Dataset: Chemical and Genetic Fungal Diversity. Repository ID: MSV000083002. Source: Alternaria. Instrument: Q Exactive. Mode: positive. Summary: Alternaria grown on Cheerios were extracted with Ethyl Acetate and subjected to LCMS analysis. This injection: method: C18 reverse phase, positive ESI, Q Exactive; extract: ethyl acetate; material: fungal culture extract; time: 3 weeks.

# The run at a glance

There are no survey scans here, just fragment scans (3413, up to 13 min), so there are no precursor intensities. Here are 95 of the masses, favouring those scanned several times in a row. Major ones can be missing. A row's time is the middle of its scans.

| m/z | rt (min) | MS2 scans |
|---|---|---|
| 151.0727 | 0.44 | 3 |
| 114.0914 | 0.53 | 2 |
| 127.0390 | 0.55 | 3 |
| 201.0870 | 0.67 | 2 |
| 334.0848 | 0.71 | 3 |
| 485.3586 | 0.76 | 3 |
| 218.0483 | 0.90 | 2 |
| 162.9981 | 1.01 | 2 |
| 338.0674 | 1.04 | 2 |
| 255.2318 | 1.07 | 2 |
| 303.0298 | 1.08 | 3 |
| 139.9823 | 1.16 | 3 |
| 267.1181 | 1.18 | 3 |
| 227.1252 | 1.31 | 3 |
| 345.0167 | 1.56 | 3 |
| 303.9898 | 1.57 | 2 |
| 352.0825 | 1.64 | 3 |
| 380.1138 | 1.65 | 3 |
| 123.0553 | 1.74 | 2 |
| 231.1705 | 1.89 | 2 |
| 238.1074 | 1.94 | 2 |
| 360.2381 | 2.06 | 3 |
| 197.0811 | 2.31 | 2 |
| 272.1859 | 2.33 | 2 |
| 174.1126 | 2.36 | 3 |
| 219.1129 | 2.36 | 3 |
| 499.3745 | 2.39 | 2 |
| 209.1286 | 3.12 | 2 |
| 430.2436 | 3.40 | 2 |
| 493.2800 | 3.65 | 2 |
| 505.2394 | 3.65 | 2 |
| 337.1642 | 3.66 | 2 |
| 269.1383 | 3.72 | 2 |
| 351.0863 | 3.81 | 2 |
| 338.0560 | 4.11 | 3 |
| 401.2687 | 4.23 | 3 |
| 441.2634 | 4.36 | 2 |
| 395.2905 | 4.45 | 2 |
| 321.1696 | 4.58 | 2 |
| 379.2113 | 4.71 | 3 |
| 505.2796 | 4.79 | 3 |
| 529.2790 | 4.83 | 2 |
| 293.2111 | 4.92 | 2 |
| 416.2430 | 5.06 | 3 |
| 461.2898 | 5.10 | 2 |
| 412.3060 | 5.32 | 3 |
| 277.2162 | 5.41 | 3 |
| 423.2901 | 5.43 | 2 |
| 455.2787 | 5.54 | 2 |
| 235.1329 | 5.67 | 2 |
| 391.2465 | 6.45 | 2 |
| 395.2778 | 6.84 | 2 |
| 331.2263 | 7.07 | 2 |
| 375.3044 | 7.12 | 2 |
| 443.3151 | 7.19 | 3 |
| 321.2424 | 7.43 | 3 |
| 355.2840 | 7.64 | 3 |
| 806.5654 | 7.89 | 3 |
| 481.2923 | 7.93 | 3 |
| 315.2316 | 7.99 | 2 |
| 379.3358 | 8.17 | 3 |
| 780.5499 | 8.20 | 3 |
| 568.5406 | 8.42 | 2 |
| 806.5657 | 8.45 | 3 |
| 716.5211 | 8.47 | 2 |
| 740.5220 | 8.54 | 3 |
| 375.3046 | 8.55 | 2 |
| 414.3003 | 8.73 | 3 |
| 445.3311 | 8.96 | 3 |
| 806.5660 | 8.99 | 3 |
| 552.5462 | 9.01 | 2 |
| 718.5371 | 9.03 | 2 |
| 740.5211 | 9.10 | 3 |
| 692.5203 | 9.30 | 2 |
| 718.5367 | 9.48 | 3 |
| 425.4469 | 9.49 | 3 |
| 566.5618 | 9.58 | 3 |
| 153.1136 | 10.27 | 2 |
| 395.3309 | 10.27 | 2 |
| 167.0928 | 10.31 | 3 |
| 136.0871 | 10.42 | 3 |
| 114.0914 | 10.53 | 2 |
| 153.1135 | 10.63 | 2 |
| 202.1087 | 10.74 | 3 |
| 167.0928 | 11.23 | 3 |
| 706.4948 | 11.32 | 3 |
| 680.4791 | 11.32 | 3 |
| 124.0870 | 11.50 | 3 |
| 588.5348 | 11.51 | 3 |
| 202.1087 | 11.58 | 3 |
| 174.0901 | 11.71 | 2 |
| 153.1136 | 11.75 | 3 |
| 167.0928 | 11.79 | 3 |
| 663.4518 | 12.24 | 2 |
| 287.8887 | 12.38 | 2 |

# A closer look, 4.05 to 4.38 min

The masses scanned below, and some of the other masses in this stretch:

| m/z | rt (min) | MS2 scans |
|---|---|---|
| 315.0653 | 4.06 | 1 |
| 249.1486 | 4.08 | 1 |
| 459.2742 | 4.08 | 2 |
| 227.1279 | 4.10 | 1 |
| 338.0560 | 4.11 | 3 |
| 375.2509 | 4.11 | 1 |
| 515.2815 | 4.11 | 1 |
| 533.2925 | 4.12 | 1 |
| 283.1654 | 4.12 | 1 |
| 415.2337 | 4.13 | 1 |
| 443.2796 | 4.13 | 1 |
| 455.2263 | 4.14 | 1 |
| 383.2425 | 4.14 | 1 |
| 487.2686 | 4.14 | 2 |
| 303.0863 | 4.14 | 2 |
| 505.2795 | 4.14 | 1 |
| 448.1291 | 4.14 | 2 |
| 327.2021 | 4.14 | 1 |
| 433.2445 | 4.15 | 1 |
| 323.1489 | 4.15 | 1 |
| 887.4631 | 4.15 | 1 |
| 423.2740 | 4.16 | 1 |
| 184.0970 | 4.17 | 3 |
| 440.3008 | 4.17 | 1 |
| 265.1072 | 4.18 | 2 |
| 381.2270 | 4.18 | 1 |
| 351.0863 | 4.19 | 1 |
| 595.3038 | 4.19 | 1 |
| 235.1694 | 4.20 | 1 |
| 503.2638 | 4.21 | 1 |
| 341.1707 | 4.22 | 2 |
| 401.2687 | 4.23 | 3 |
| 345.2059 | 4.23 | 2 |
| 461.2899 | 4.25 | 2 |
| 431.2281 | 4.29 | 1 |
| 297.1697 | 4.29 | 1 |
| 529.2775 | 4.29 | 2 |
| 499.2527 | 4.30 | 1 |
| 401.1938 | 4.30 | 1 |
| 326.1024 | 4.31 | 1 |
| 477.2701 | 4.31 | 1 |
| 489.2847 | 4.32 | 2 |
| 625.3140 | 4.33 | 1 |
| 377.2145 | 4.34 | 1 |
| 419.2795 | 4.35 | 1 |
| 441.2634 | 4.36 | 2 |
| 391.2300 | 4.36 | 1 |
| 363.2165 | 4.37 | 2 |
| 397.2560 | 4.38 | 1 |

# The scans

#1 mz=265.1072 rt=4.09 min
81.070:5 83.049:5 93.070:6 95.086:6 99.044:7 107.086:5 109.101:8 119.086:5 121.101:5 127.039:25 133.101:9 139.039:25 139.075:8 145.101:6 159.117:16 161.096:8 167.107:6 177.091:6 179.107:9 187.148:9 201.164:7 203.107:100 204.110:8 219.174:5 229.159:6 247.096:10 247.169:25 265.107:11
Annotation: Ion formula C14H17O5+; adduct and structure open. (p = 0.98).
Assigned peaks:
265.107 precursor
247.096 C14H15O4+ (H2O lost)
203.107 C13H15O2+ (CH2O3 lost)
179.107 C11H15O2+ (C3H2O3 lost)
177.091 C11H13O2+ (C3H4O3 lost)
167.107 C10H15O2+ (C4H2O3 lost)
161.096 C11H13O+
159.117 C12H15+
145.101 C11H13+
139.075 C8H11O2+
139.039 C7H7O3+
127.039 C6H7O3+
119.086 C9H11+
109.101 C8H13+
107.086 C8H11+
99.044 C5H7O2+
95.086 C7H11+
93.070 C7H9+
83.049 C5H7O+
81.070 C6H9+

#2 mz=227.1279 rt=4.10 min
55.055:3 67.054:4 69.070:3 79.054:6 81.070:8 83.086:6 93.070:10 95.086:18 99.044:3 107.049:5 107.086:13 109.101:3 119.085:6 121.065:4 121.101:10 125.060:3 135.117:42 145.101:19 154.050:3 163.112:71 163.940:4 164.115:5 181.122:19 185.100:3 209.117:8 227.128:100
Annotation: Ion C12H19O4+, likely [M+H]+ of C12H18O4; structure open. (p = 0.91).
Assigned peaks:
227.128 precursor
209.117 C12H17O3+ (H2O lost)
181.122 C11H17O2+ (CH2O2 lost)
163.112 C11H15O+ (CH2O2 + H2O lost)
145.101 C11H13+
135.117 C10H15+ (C2H4O4 lost)
125.060 C7H9O2+
121.065 C8H9O+
119.085 C9H11+
109.101 C8H13+
107.086 C8H11+
107.049 C7H7O+
99.044 C5H7O2+
95.086 C7H11+
93.070 C7H9+
83.086 C6H11+
81.070 C6H9+
79.054 C6H7+
69.070 C5H9+
67.054 C5H7+
55.055 C4H7+

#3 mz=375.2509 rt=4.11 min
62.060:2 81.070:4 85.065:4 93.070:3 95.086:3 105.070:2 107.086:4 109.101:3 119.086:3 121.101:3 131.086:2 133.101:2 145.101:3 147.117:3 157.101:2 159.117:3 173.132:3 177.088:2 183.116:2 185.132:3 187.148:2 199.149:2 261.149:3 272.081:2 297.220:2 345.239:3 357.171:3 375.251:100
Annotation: Tentative composition C21H36NaO4+. (p = 0.61).
Assigned peaks:
375.251 precursor
345.239 C20H34NaO3+ (CH2O lost)
199.149 C15H19+
187.148 C14H19+
185.132 C14H17+
183.116 C14H15+
177.088 C9H14NaO2+
173.132 C13H17+
159.117 C12H15+
157.101 C12H13+
147.117 C11H15+
145.101 C11H13+
131.086 C10H11+
119.086 C9H11+
109.101 C8H13+
107.086 C8H11+
105.070 C8H9+
95.086 C7H11+
93.070 C7H9+
85.065 C5H9O+
81.070 C6H9+

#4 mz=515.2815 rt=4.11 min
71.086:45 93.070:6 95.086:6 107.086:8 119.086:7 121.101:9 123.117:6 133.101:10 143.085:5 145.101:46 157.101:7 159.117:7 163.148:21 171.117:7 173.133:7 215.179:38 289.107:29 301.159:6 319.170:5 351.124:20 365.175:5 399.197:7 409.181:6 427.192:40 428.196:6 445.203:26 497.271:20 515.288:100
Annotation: Neutral losses: H2O to 497.271. By mass alone: 173.133 C13H17+, 171.117 C13H15+, 163.148 C12H19+, 159.117 C12H15+, 157.101 C12H13+, 145.101 C11H13+, 143.085 C11H11+, 119.086 C9H11+, 107.086 C8H11+, 95.086 C7H11+, 93.070 C7H9+, 71.086 C5H11+.

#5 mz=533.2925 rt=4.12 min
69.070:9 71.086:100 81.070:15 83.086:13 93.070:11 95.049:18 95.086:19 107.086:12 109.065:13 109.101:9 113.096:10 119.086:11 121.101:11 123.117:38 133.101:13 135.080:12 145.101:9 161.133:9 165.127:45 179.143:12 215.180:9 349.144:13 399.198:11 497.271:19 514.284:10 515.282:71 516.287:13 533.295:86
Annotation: Formula candidates: C24H46NaO11+ 0.55; C30H45O6S+ 0.40. If right, neutral C24H46O11, [M+Na]+. Under C24H46NaO11+: assigned product ions: 515.282 C24H44NaO10+, 399.198 C18H32NaO8+, 215.180 C16H23+, 179.143 C12H19O+, 165.127 C11H17O+, 161.133 C12H17+, 145.101 C11H13+, 135.080 C9H11O+, 119.086 C9H11+, 113.096 C7H13O+, 109.101 C8H13+, 109.065 C7H9O+, 107.086 C8H11+, 95.086 C7H11+, 95.049 C6H7O+, 93.070 C7H9+, 83.086 C6H11+, 81.070 C6H9+, 71.086 C5H11+, 69.070 C5H9+. Neutral losses: H2O to 515.282, 2 H2O to 497.271.

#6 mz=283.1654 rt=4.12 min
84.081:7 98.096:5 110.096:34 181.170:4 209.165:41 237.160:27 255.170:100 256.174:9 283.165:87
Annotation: Ion formula C14H23N2O4+; adduct and structure open. (p = 0.94). Class: Carboxylic acids and derivatives.
Assigned peaks:
283.165 precursor
255.170 C13H23N2O3+ (CO lost)
237.160 C13H21N2O2+ (CH2O2 lost)
209.165 C12H21N2O+ (C2H2O3 lost)
181.170 C11H21N2+
110.096 C7H12N+
98.096 C6H12N+
84.081 C5H10N+

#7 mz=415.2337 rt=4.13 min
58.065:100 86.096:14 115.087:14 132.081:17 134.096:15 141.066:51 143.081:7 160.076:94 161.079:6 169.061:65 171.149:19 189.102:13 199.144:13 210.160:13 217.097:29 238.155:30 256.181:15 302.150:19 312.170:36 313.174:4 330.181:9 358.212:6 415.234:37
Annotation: [M+H]+ of C22H30N4O4. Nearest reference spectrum Tentoxin, CC(C)CC1NC(=O)C(C)N(C)C(=O)CNC(=O)C(=Cc2ccccc2)N(C)C1=O; the fit is partial, so an isomer is as likely. Belongs to Organic acids and derivatives > Carboxylic acids and derivatives.
Assigned peaks:
415.234 precursor
358.212 C20H28N3O3+ (C2H3NO lost)
330.181 C18H24N3O3+ (C4H7NO lost)
312.170 C18H22N3O2+
302.150 C16H20N3O3+
256.181 C16H22N3+
238.155 C12H20N3O2+
217.097 C12H13N2O2+
210.160 C11H20N3O+
199.144 C10H19N2O2+
189.102 C11H13N2O+
171.149 C9H19N2O+
160.076 C10H10NO+
143.081 C6H11N2O2+
132.081 C9H10N+
115.087 C5H11N2O+
86.096 C5H12N+
58.065 C3H8N+

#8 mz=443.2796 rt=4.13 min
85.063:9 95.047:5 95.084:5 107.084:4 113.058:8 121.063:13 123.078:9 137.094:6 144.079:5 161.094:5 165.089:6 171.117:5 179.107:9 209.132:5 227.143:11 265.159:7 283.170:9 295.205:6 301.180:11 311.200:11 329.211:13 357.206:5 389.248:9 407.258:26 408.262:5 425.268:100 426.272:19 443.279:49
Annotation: Ion formula C27H39O5+; adduct and structure open. (p = 1.00).
Assigned peaks:
443.279 precursor
425.268 C27H37O4+ (H2O lost)
407.258 C27H35O3+ (2 H2O lost)
389.248 C27H33O2+ (3 H2O lost)
357.206 C22H29O4+ (C5H10O lost)
329.211 C21H29O3+
311.200 C21H27O2+
301.180 C19H25O3+
295.205 C21H27O+
283.170 C19H23O2+
265.159 C19H21O+
227.143 C16H19O+
209.132 C16H17+
179.107 C11H15O2+
171.117 C13H15+

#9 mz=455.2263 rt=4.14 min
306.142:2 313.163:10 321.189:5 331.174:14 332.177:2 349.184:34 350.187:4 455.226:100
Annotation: Tentatively CC(C)CC1NC(=O)C(C)N(C)C(=O)CNC(=O)C(C(O)c2ccccc2)N(C)C1=O or a related isomer (C22H32N4O5, [M+Na]+). (p = 0.52).
Assigned peaks:
455.226 precursor
349.184 C15H26N4NaO4+
331.174 C15H24N4NaO3+
321.189 C14H26N4NaO3+
313.163 C15H22N4NaO2+
306.142 C13H21N3NaO4+

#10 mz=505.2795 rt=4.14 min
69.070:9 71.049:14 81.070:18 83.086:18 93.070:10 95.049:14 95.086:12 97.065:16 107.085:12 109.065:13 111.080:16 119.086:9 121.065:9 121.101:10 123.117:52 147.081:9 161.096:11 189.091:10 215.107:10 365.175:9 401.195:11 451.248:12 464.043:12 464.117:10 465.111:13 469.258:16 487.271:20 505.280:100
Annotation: Ion formula C28H41O8+; adduct and structure open. (p = 0.98).
Assigned peaks:
505.280 precursor
469.258 C28H37O6+ (2 H2O lost)
451.248 C28H35O5+ (3 H2O lost)
401.195 C23H29O6+
215.107 C14H15O2+
189.091 C12H13O2+
161.096 C11H13O+
147.081 C10H11O+
121.065 C8H9O+
119.086 C9H11+
111.080 C7H11O+
109.065 C7H9O+
107.085 C8H11+
97.065 C6H9O+
95.086 C7H11+
95.049 C6H7O+
93.070 C7H9+
83.086 C6H11+
81.070 C6H9+
71.049 C4H7O+
69.070 C5H9+

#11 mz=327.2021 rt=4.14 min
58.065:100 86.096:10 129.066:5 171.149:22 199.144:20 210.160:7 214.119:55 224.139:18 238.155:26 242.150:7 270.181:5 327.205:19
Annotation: Ion C15H27N4O4+, likely [M+H]+ of C15H26N4O4; structure open. (p = 0.99). Class: Carboxylic acids and derivatives.
Assigned peaks:
327.205 precursor
270.181 C13H24N3O3+ (C2H3NO lost)
242.150 C11H20N3O3+ (C4H7NO lost)
238.155 C12H20N3O2+ (C3H7NO2 lost)
224.139 C11H18N3O2+
214.119 C9H16N3O3+
210.160 C11H20N3O+
199.144 C10H19N2O2+
171.149 C9H19N2O+
129.066 C5H9N2O2+
86.096 C5H12N+
58.065 C3H8N+

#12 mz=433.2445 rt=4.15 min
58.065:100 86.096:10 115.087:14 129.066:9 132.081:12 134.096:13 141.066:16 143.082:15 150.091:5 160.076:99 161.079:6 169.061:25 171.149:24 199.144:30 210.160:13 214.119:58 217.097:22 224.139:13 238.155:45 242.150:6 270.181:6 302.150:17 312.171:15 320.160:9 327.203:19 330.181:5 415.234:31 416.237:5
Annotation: Comes out with scan 9, and the two masses fit one molecule, C22H32N4O5, as [M+Na]+ there and [M+H]+ here. Tentatively CC(C)CC1NC(=O)C(C)N(C)C(=O)CNC(=O)C(C(O)c2ccccc2)N(C)C1=O or a related isomer (C22H32N4O5, [M+H]+). (p = 0.66). Class: Carboxylic acids and derivatives.
Assigned peaks:
415.234 C22H31N4O4+ (H2O lost)
330.181 C18H24N3O3+
327.203 C15H27N4O4+
320.160 C16H22N3O4+
312.171 C18H22N3O2+
302.150 C16H20N3O3+
270.181 C13H24N3O3+
242.150 C11H20N3O3+
238.155 C12H20N3O2+
224.139 C11H18N3O2+
217.097 C12H13N2O2+
214.119 C9H16N3O3+
210.160 C11H20N3O+
199.144 C10H19N2O2+
171.149 C9H19N2O+
169.061 C7H9N2O3+
160.076 C10H10NO+
150.091 C9H12NO+
143.082 C6H11N2O2+
141.066 C6H9N2O2+
134.096 C9H12N+
132.081 C9H10N+
129.066 C5H9N2O2+
115.087 C5H11N2O+
86.096 C5H12N+
58.065 C3H8N+

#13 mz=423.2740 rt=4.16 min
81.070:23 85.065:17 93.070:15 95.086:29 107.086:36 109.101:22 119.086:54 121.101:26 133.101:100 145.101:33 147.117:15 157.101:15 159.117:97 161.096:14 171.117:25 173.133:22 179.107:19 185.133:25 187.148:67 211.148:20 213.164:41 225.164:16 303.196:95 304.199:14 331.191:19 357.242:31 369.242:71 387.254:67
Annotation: Ion formula C24H39O6+; adduct and structure open. (p = 0.99).
Assigned peaks:
387.254 C24H35O4+ (2 H2O lost)
369.242 C24H33O3+ (3 H2O lost)
357.242 C23H33O3+
303.196 C19H27O3+
225.164 C17H21+
213.164 C16H21+
211.148 C16H19+
187.148 C14H19+
185.133 C14H17+
179.107 C11H15O2+
173.133 C13H17+
171.117 C13H15+
161.096 C11H13O+
159.117 C12H15+
157.101 C12H13+
147.117 C11H15+
145.101 C11H13+
119.086 C9H11+
109.101 C8H13+
107.086 C8H11+
95.086 C7H11+
93.070 C7H9+
85.065 C5H9O+
81.070 C6H9+

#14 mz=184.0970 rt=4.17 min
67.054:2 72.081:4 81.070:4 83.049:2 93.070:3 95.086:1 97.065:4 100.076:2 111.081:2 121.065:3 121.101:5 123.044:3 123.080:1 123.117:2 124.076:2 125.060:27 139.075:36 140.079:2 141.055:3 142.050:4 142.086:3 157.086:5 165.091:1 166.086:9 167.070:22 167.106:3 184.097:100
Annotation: Ion C9H14NO3+, likely [M+H]+ of C9H13NO3; structure open. (p = 0.91).
Assigned peaks:
184.097 precursor
167.070 C9H11O3+ (NH3 lost)
166.086 C9H12NO2+ (H2O lost)
157.086 C8H13O3+ (HCN lost)
142.086 C7H12NO2+ (C2H2O lost)
142.050 C6H8NO3+ (C3H6 lost)
141.055 C7H9O3+ (C2H5N lost)
139.075 C8H11O2+ (CH3NO lost)
125.060 C7H9O2+ (C2H5NO lost)
124.076 C7H10NO+ (C2H4O2 lost)
123.080 C8H11O+ (CH3NO2 lost)
123.044 C7H7O2+ (C2H7NO lost)
121.065 C8H9O+ (CH5NO2 lost)
111.081 C7H11O+ (C2H3NO2 lost)
100.076 C5H10NO+ (C4H4O2 lost)
97.065 C6H9O+ (C3H5NO2 lost)
95.086 C7H11+ (C2H3NO3 lost)
93.070 C7H9+ (C2H5NO3 lost)
83.049 C5H7O+
81.070 C6H9+
72.081 C4H10N+
67.054 C5H7+
Structure candidates for C9H13NO3 [M+H]+, most likely first:
15% 3-Aipta, CC(=O)C1=C(O)C(C(C)C)NC1=O
85% something else

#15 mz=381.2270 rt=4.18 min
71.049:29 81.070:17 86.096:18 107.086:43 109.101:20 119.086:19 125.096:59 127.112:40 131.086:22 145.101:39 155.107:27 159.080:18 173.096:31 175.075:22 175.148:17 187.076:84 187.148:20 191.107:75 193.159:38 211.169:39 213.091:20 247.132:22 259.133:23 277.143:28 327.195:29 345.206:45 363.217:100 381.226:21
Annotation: Level 4: C21H33O6+.
Assigned peaks:
381.226 precursor
363.217 C21H31O5+ (H2O lost)
345.206 C21H29O4+ (2 H2O lost)
327.195 C21H27O3+ (3 H2O lost)
277.143 C16H21O4+
247.132 C15H19O3+
211.169 C13H23O2+
193.159 C13H21O+
191.107 C12H15O2+
187.148 C14H19+
187.076 C12H11O2+
175.148 C13H19+
175.075 C11H11O2+
173.096 C12H13O+
159.080 C11H11O+
155.107 C9H15O2+
145.101 C11H13+
131.086 C10H11+
127.112 C8H15O+
125.096 C8H13O+
119.086 C9H11+
109.101 C8H13+
107.086 C8H11+
81.070 C6H9+
71.049 C4H7O+

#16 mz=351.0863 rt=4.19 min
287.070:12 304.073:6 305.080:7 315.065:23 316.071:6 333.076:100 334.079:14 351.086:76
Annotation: Ion C20H15O6+, likely [M+H]+ of C20H14O6; structure open. (p = 0.88).
Assigned peaks:
351.086 precursor
333.076 C20H13O5+ (H2O lost)
315.065 C20H11O4+ (2 H2O lost)
305.080 C19H13O4+ (CH2O2 lost)
287.070 C19H11O3+ (CH2O2 + H2O lost)
Structure candidates for C20H14O6 [M+H]+, most likely first:
23% 4,7,8,9,10-pentahydroxy-8,9-dihydro-7H-perylen-3-one, O=C1C=Cc2c3ccc(O)c4c3c(c3ccc(O)c1c23)C(O)C(O)C4O
20% Stemphyltoxin II, O=C1CCC2(O)c3c(ccc(O)c31)-c1ccc(O)c3c1C2C1OC1C3=O
16% Alteichin, O=C1CC(O)C2c3c(ccc(O)c31)-c1ccc(O)c3c1C2(O)C=CC3=O
41% something else

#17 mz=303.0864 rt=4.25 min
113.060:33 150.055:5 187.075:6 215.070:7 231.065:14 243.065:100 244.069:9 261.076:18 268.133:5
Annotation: Ion formula C16H15O6+; adduct and structure open. (p = 1.00).
Assigned peaks:
261.076 C14H13O5+ (C2H2O lost)
243.065 C14H11O4+ (C2H4O2 lost)
231.065 C13H11O4+ (C3H4O2 lost)
215.070 C13H11O3+ (C3H4O3 lost)
187.075 C12H11O2+
113.060 C6H9O2+

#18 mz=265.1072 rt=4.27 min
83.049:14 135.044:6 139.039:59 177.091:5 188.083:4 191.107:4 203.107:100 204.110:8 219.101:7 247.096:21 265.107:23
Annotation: Ion formula C14H17O5+; adduct and structure open. (p = 1.00).
Assigned peaks:
265.107 precursor
247.096 C14H15O4+ (H2O lost)
219.101 C13H15O3+ (CH2O2 lost)
203.107 C13H15O2+ (CH2O3 lost)
191.107 C12H15O2+ (C2H2O3 lost)
177.091 C11H13O2+ (C3H4O3 lost)
139.039 C7H7O3+
135.044 C8H7O2+
83.049 C5H7O+

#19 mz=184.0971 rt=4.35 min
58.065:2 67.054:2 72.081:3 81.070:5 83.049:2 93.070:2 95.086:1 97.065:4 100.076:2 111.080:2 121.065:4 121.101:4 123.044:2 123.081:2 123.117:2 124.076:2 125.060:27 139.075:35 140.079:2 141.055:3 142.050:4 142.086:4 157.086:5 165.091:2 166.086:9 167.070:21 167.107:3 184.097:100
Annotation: Ion C9H14NO3+, likely [M+H]+ of C9H13NO3; structure open. (p = 0.91).
Assigned peaks:
184.097 precursor
167.070 C9H11O3+ (NH3 lost)
166.086 C9H12NO2+ (H2O lost)
157.086 C8H13O3+ (HCN lost)
142.086 C7H12NO2+ (C2H2O lost)
142.050 C6H8NO3+ (C3H6 lost)
141.055 C7H9O3+ (C2H5N lost)
139.075 C8H11O2+ (CH3NO lost)
125.060 C7H9O2+ (C2H5NO lost)
124.076 C7H10NO+ (C2H4O2 lost)
123.081 C8H11O+ (CH3NO2 lost)
123.044 C7H7O2+ (C2H7NO lost)
121.065 C8H9O+ (CH5NO2 lost)
111.080 C7H11O+ (C2H3NO2 lost)
100.076 C5H10NO+ (C4H4O2 lost)
97.065 C6H9O+ (C3H5NO2 lost)
95.086 C7H11+ (C2H3NO3 lost)
93.070 C7H9+ (C2H5NO3 lost)
83.049 C5H7O+
81.070 C6H9+
72.081 C4H10N+
67.054 C5H7+
58.065 C3H8N+
Structure candidates for C9H13NO3 [M+H]+, most likely first:
15% 3-Aipta, CC(=O)C1=C(O)C(C(C)C)NC1=O
85% something else

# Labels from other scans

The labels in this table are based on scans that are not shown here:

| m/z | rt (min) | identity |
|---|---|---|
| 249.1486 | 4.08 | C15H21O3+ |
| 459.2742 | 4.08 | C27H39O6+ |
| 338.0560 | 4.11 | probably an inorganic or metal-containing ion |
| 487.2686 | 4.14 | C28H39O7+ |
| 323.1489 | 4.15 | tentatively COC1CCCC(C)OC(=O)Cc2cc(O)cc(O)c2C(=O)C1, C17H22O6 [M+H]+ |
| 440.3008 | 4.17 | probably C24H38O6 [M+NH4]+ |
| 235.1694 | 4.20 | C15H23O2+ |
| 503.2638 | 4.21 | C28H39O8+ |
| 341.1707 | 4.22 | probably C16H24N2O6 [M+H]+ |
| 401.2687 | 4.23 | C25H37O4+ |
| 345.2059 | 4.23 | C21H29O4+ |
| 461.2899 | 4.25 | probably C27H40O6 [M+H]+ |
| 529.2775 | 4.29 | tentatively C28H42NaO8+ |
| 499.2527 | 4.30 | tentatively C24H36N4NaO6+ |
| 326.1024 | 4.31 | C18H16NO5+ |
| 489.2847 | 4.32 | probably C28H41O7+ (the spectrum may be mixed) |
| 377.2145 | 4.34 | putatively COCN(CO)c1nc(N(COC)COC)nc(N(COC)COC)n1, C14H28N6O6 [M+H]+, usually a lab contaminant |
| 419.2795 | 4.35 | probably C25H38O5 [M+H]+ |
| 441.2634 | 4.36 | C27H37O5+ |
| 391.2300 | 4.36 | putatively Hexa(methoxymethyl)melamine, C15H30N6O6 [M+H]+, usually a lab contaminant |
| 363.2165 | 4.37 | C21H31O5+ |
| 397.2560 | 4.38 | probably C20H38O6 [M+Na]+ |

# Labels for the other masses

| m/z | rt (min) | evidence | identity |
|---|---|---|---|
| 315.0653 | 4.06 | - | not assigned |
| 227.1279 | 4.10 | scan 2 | probably C12H18O4 [M+H]+ |
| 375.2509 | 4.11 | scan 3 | tentatively C21H36NaO4+ |
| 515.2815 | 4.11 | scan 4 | not assigned |
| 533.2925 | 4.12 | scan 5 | not assigned |
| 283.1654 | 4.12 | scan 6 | C14H23N2O4+ |
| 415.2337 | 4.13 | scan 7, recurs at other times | tentatively Tentoxin or an isomer, C22H30N4O4 [M+H]+ (perhaps background, or a peak's tail) |
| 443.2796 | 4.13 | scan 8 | C27H39O5+ |
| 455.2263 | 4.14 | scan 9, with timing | probably [M+Na]+ of the molecule that gives 433.2445 (C22H32N4O5) |
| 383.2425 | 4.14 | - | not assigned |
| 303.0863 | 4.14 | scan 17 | C16H15O6+ |
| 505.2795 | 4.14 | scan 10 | C28H41O8+ |
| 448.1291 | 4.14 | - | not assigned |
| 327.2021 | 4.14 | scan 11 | probably C15H26N4O4 [M+H]+ |
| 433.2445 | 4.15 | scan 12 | tentatively CC(C)CC1NC(=O)C(C)N(C)C(=O)CNC(=O)C(C(O)c2ccccc2)N(C)C1=O or an isomer, C22H32N4O5 [M+H]+ |
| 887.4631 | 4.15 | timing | probably [2M+Na]+ of the molecule that gives 433.2445 (C22H32N4O5) |
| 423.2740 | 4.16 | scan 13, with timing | probably [M+H]+ of the molecule that gives 440.3008 (C24H38O6) |
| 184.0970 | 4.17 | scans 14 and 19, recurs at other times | probably C9H13NO3 [M+H]+ (perhaps background, or a peak's tail) |
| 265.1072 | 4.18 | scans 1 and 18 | C14H17O5+ |
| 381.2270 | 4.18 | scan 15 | C21H33O6+ |
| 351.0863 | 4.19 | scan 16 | probably C20H14O6 [M+H]+ |
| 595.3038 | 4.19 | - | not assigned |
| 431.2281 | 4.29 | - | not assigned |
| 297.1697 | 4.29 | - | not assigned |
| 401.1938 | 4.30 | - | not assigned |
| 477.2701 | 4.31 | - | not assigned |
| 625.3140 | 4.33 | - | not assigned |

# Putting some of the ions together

- At 4.15 min, 3 masses probably come from one molecule, tentatively CC(C)CC1NC(=O)C(C)N(C)C(=O)CNC(=O)C(C(O)c2ccccc2)N(C)C1=O or an isomer (C22H32N4O5): 433.2445 [M+H]+, 455.2263 [M+Na]+ and 887.4631 [2M+Na]+.
- At 4.17 min, 2 masses probably come from one molecule, C24H38O6: 440.3008 [M+NH4]+ and 423.2740 [M+H]+.